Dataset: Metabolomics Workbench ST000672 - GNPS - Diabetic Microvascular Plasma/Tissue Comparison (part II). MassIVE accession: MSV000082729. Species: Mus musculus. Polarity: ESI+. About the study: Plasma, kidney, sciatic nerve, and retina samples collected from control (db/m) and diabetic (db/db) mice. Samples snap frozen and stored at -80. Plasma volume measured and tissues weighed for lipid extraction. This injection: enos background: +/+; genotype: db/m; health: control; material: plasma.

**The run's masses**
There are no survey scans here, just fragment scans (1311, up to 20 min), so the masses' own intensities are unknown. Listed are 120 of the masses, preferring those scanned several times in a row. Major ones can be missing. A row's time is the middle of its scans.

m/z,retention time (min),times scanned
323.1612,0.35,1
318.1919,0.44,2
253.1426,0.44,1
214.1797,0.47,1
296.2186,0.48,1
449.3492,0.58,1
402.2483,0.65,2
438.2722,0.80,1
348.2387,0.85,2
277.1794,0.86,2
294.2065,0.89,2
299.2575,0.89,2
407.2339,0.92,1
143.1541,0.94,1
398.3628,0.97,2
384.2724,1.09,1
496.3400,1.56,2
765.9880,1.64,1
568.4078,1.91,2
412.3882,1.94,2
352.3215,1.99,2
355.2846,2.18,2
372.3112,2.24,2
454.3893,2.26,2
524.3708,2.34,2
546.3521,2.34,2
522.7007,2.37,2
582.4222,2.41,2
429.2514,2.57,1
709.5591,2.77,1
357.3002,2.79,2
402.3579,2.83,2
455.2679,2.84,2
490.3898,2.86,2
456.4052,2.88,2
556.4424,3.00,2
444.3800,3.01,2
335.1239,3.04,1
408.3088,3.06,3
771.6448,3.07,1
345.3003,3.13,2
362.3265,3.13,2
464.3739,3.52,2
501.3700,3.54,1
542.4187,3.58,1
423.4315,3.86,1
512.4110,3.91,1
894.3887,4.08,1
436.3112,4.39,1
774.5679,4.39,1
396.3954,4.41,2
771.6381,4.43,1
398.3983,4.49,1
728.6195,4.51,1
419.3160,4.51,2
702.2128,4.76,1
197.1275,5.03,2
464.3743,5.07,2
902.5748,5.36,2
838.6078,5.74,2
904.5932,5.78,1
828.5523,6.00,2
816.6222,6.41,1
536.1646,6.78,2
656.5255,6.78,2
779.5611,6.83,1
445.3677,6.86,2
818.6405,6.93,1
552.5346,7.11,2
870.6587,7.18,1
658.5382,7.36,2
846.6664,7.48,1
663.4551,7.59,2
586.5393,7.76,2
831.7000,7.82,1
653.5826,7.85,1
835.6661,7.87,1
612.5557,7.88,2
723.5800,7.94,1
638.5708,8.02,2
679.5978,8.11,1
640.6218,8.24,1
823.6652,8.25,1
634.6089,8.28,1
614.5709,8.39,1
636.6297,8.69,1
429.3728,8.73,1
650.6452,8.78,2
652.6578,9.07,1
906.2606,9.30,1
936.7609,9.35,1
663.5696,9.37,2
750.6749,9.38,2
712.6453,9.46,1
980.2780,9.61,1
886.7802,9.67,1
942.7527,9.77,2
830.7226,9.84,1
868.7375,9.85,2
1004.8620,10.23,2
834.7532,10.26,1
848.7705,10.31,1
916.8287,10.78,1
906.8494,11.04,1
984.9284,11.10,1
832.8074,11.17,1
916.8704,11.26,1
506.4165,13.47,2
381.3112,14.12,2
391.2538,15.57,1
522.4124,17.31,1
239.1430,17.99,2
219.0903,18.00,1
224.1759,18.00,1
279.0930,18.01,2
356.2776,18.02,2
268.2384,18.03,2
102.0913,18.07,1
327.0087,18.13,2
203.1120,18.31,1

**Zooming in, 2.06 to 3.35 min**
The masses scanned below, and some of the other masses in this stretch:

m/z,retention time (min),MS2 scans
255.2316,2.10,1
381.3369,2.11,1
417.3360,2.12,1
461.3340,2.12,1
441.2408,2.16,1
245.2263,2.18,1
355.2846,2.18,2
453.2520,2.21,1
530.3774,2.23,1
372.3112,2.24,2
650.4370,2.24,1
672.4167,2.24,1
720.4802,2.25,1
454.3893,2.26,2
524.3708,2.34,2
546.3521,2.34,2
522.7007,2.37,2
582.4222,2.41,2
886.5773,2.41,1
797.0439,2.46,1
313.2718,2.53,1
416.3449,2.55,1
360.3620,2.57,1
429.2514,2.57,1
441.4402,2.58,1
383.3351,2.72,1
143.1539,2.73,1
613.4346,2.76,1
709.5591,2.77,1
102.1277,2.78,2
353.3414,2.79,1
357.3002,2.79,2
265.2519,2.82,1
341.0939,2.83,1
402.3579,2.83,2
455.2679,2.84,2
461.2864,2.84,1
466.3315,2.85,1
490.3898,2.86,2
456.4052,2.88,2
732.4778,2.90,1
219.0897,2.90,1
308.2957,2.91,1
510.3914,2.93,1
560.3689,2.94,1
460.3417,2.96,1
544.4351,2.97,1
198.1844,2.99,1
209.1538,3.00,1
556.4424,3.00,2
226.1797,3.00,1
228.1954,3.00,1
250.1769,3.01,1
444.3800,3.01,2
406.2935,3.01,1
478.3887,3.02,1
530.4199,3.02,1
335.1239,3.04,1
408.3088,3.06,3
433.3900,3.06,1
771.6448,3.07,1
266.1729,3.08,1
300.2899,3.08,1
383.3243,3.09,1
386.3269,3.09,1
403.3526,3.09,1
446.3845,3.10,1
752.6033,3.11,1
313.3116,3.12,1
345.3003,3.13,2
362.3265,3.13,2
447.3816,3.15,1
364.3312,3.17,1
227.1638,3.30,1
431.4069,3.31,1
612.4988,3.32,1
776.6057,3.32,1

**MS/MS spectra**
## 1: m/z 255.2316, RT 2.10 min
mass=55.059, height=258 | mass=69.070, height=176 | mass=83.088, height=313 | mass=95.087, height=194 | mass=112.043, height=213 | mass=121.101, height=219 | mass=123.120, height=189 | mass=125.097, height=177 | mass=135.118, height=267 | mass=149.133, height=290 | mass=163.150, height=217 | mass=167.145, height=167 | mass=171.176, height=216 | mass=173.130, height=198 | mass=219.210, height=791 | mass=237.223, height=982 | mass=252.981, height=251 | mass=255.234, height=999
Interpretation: Ion formula C16H31O2+; adduct and structure open.

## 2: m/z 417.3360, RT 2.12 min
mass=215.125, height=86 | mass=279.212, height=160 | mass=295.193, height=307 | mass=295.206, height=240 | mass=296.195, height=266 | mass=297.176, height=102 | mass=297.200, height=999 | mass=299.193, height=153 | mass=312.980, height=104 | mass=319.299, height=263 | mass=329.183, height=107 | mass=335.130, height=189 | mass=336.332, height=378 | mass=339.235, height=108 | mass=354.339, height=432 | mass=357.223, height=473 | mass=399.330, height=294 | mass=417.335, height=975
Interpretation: Likely formula C27H44O3 ([M+H]+, ion C27H45O3+). Some main peaks are unassigned, so the spectrum may be mixed.

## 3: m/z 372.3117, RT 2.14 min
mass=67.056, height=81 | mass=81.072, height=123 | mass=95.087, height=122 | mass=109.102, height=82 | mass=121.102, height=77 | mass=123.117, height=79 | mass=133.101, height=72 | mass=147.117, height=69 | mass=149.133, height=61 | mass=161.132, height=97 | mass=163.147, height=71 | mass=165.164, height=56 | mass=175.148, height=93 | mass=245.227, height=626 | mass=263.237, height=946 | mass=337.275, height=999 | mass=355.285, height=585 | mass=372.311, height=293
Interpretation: C21H38O4, [M+NH4]+: MG 18:2 or an isomer (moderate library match).

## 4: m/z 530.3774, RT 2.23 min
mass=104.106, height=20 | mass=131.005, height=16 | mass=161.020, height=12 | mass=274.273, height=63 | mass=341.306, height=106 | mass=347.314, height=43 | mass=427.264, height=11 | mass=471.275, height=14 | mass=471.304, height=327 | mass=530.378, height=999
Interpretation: Precursor loses C3H9N to 471.304. Small ions: 104.106 C5H14NO+. No formula scored well. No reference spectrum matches.

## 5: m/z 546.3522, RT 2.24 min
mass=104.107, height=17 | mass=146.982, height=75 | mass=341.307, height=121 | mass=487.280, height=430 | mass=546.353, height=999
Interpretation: Precursor loses C3H9N to 487.280. Likely the lipid LPC 18:0 (C26H54NO7P, [M+Na]+).

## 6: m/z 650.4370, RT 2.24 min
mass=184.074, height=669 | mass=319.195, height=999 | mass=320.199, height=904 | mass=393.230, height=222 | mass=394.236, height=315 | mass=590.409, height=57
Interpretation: Likely formula C33H64NO9P ([M+H]+, ion C33H65NO9P+). Class: Glycerophospholipids.

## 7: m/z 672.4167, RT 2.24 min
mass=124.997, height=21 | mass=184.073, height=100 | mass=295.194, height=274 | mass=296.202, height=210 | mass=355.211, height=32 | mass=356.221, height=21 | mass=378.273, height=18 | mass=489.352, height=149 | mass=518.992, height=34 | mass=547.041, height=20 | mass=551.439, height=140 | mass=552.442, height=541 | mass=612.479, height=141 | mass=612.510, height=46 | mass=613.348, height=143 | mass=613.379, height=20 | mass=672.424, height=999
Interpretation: Comes out with scan 6, and together they fit one molecule, C33H64NO9P, as [M+H]+ there and [M+Na]+ here. Precursor loses C3H9N to 613.348. A weak lead: PC 25:1;O, C33H64NO9P, [M+Na]+.

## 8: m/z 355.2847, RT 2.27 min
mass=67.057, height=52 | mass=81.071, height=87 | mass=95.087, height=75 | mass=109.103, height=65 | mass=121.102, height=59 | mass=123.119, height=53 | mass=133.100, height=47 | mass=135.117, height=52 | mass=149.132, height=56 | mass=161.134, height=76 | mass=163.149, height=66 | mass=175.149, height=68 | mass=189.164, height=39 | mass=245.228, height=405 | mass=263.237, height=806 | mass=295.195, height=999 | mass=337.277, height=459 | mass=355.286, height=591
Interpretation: Appears at about the same time as scan 3, and together they fit one molecule, C21H38O4, as [M+NH4]+ there and [M+H]+ here. That would make the ion C21H39O4+.

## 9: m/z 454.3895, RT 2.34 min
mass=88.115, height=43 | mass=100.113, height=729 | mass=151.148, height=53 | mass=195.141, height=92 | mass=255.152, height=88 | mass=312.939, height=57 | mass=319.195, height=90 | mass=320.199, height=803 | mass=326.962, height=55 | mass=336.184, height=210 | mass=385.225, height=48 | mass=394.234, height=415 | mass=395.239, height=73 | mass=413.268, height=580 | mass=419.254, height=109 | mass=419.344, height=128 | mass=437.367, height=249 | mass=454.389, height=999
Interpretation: Precursor loses NH3 to 437.367. Small ions: 151.148 C11H19+, 100.113 C6H14N+. No formula scored well. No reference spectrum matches.

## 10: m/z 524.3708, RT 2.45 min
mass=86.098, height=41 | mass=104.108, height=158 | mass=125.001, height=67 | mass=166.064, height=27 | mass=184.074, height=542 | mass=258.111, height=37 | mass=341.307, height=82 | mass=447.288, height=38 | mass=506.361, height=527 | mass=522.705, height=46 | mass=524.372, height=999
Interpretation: This mass peaks at the same time as that of scan 5, and the two masses fit one molecule, C26H54NO7P, as [M+Na]+ there and [M+H]+ here. lysophosphatidylcholine; LPC 18:0; C26H54NO7P; [M+H]+.

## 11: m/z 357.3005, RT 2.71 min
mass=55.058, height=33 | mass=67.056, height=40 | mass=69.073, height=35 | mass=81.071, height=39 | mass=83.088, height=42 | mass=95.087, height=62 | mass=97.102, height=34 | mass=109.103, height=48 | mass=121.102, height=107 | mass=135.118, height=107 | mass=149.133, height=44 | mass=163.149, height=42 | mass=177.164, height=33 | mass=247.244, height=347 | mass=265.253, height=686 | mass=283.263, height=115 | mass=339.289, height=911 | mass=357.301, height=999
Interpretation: C21H40O4, seen as [M+H]+: MG 18:1. Double-bond position and branching are not determined.

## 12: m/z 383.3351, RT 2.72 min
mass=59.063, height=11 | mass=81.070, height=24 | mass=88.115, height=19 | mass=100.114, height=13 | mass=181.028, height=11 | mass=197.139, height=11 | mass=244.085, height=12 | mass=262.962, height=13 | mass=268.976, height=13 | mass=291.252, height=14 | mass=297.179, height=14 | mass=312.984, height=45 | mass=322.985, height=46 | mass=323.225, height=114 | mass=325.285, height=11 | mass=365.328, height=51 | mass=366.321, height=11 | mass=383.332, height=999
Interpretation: Precursor loses H2O to 365.328. Small ions: 81.070 C6H9+. No formula scored well. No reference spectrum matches.

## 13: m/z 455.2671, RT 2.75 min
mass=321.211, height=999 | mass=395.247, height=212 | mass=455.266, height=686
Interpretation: Precursor loses C2H4O2 to 395.247. Candidate ion formulas, none certain: C21H43O8S+, score 0.09. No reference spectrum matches.

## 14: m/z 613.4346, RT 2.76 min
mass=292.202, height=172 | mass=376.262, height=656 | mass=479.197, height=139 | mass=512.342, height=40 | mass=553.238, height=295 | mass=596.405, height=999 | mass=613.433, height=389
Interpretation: Candidate ion formulas, none certain: C35H57N4O5+, score 0.09. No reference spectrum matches.

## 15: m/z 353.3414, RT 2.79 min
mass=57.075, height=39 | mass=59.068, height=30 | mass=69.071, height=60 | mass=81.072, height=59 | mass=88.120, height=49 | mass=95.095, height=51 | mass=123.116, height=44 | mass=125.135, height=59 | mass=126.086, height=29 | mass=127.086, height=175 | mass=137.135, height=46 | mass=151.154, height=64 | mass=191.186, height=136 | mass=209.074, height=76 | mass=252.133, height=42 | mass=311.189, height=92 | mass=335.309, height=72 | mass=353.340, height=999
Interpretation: Small ions: 69.071 C5H9+. No formula scored well. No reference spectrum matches.

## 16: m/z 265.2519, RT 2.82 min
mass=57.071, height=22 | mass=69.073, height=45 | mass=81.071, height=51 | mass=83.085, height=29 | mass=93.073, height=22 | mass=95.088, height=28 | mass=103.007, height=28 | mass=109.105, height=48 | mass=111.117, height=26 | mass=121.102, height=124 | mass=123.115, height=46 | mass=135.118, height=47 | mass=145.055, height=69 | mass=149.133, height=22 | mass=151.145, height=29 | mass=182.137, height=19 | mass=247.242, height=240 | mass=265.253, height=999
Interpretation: Ion formula C18H33O+; adduct and structure open. May be an in-source fragment.

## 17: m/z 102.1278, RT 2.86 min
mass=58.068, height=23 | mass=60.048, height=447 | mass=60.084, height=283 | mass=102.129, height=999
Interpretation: Ion formula probably C6H16N+.

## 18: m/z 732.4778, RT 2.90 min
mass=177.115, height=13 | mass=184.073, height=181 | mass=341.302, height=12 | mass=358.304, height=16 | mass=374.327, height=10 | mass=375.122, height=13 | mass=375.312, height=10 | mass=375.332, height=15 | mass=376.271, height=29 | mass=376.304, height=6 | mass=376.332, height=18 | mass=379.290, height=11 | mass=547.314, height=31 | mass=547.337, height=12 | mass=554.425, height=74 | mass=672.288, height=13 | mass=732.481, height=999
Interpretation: Ion formula probably C38H71NO10P+.

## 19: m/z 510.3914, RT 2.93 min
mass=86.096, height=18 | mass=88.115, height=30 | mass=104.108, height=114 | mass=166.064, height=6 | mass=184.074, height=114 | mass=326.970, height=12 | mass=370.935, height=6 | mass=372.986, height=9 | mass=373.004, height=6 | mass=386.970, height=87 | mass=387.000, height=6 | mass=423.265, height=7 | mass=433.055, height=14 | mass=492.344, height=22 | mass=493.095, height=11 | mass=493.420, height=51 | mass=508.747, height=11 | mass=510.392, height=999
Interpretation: Likely formula C26H56NO6P ([M+H]+, ion C26H57NO6P+).

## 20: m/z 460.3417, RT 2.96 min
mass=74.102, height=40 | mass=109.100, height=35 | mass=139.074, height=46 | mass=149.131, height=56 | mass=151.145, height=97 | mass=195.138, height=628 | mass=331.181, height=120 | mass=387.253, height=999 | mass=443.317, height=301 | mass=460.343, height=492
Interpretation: Ion formula C28H46NO4+; adduct and structure open.

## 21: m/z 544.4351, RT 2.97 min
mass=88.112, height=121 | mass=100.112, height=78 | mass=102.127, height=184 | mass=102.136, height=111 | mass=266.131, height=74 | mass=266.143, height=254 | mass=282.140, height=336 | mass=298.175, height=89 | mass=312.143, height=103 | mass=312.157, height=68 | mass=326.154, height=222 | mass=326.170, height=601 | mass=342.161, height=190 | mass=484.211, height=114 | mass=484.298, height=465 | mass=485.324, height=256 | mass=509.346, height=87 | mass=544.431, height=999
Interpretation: Small ions: 102.127 C6H16N+, 100.112 C6H14N+, 88.112 C5H14N+. No formula scored well. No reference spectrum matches.

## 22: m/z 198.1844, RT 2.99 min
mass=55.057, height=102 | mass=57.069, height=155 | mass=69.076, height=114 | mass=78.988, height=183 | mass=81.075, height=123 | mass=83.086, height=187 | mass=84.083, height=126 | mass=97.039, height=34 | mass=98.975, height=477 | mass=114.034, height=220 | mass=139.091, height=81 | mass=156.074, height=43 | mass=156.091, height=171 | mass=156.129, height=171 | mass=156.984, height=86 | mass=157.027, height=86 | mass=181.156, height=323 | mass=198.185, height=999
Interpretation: Ion formula probably C12H24NO+. This spectrum alone may not be enough to confirm it.

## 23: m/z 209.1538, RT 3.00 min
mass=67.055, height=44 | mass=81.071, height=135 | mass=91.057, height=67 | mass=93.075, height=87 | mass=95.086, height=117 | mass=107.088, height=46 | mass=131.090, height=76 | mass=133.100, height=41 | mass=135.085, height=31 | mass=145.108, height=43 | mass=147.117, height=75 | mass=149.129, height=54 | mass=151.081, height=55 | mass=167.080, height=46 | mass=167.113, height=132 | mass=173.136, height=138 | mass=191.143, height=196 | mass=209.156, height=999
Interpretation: Ion formula C13H21O2+; adduct and structure open.

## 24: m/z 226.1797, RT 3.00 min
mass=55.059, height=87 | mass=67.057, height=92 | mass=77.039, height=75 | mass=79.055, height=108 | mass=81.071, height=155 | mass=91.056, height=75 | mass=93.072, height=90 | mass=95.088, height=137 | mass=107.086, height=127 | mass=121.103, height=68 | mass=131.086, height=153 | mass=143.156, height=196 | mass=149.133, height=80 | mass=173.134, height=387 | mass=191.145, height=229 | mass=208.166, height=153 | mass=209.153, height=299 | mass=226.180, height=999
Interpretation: Ion formula C13H24NO2+; adduct and structure open.

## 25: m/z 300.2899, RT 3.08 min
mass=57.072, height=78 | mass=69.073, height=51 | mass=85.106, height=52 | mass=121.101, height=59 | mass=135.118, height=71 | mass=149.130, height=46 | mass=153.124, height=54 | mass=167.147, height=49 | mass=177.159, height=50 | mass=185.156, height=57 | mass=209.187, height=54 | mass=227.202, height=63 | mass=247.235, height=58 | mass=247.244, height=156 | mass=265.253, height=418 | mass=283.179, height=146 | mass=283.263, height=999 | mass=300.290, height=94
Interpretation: Ion formula C18H38NO2+; adduct and structure open.

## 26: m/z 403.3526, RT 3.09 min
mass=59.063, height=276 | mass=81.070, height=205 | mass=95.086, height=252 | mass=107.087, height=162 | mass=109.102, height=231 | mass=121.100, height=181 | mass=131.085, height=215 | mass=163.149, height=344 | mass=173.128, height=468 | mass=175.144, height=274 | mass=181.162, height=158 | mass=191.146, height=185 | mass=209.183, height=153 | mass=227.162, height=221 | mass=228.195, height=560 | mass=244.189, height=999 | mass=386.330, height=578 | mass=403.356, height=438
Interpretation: Ion formula C22H47N2O4+; adduct and structure open. This ion alone may not settle the call.

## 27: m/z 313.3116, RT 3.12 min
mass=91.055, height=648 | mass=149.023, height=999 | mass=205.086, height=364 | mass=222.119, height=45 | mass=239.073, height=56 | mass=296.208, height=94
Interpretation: Ion formula probably C20H41O2+. Some main peaks are unassigned, so the spectrum may be mixed.

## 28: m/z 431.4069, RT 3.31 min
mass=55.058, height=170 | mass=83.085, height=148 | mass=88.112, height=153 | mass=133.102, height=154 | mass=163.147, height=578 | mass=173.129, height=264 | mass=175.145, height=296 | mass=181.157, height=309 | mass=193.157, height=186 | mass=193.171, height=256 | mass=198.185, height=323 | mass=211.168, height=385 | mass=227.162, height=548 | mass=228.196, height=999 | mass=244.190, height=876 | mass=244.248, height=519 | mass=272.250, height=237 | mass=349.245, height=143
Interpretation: Small ions: 133.102 C10H13+, 88.112 C5H14N+. No formula scored well. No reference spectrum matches.

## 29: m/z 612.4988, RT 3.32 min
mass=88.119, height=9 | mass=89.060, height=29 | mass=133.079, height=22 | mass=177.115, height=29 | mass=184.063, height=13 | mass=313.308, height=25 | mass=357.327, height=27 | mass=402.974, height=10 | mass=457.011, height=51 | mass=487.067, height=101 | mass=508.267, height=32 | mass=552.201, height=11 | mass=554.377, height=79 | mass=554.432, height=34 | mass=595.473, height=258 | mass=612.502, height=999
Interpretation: Precursor loses NH3 to 595.473. Small ions: 89.060 C4H9O2+. No formula scored well. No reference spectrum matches.

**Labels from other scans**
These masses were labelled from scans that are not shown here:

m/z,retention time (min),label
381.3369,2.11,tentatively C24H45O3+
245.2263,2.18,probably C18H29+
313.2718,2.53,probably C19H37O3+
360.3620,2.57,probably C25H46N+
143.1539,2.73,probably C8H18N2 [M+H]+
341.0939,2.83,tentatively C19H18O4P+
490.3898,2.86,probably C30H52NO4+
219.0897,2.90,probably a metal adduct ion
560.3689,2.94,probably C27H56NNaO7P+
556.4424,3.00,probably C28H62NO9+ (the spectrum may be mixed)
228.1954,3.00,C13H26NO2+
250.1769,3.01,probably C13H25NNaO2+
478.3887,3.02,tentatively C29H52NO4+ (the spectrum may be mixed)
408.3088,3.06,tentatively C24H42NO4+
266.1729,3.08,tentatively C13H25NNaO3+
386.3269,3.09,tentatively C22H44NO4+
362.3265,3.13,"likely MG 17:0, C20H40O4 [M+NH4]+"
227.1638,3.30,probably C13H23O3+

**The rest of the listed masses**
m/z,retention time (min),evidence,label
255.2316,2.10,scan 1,C16H31O2+
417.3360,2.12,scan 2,probably C27H44O3 [M+H]+ (the spectrum may be mixed)
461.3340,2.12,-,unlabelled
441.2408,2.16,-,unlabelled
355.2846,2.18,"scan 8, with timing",probably [M+H]+ of the molecule that gives 372.3112 (tentatively MG 18:2 or an isomer)
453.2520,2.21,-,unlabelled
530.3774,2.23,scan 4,unlabelled
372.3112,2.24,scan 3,"tentatively MG 18:2 or an isomer, C21H38O4 [M+NH4]+"
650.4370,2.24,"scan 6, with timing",probably [M+H]+ of the molecule that gives 672.4167 (tentatively PC 25:1;O)
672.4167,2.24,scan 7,"tentatively PC 25:1;O, C33H64NO9P [M+Na]+"
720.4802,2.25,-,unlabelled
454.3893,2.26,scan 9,unlabelled
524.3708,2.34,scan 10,"LPC 18:0, C26H54NO7P [M+H]+"
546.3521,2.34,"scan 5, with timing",probably [M+Na]+ of the molecule that gives 524.3708 (LPC 18:0)
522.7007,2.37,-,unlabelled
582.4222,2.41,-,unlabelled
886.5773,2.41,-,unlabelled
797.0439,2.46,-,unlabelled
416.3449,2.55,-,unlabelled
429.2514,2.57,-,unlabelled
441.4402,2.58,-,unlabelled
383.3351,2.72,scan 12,unlabelled
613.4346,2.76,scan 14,unlabelled
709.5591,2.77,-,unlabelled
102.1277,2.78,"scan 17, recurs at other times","tentatively C6H16N+ (perhaps background, or a peak's tail)"
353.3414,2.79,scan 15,unlabelled
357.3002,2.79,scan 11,"putatively MG 18:1, C21H40O4 [M+H]+"
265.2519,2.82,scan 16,C18H33O+
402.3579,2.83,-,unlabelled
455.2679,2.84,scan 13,unlabelled
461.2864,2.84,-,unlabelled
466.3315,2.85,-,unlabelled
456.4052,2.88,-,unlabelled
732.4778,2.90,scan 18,tentatively C38H71NO10P+
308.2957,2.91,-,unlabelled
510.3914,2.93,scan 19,probably C26H56NO6P [M+H]+
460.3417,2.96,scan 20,C28H46NO4+
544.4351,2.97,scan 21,unlabelled
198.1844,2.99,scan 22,tentatively C12H24NO+
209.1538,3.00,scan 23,probably C13H21O2+
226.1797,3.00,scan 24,C13H24NO2+
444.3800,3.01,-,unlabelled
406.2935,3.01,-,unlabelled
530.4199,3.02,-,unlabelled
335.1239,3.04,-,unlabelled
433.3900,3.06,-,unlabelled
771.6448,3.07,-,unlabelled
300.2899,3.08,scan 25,C18H38NO2+
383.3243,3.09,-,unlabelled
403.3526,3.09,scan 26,probably C22H47N2O4+
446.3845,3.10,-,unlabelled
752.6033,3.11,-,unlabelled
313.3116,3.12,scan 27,tentatively C20H41O2+ (the spectrum may be mixed)
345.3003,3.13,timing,probably [M+H]+ of the molecule that gives 362.3265 (likely MG 17:0)
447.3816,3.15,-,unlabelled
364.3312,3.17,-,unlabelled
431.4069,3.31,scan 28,unlabelled
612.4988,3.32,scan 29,unlabelled
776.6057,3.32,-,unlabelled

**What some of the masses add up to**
- At 2.24 min, 2 masses probably come from one molecule, tentatively MG 18:2 or an isomer (C21H38O4): 372.3112 [M+NH4]+ and 355.2846 [M+H]+.
- At 2.24 min, 2 masses probably come from one molecule, tentatively PC 25:1;O (C33H64NO9P): 672.4167 [M+Na]+ and 650.4370 [M+H]+.
- At 2.34 min, 2 masses probably come from one molecule, LPC 18:0 (C26H54NO7P): 524.3708 [M+H]+ and 546.3521 [M+Na]+.
- At 3.13 min, 2 masses probably come from one molecule, likely MG 17:0 (C20H40O4): 362.3265 [M+NH4]+ and 345.3003 [M+H]+.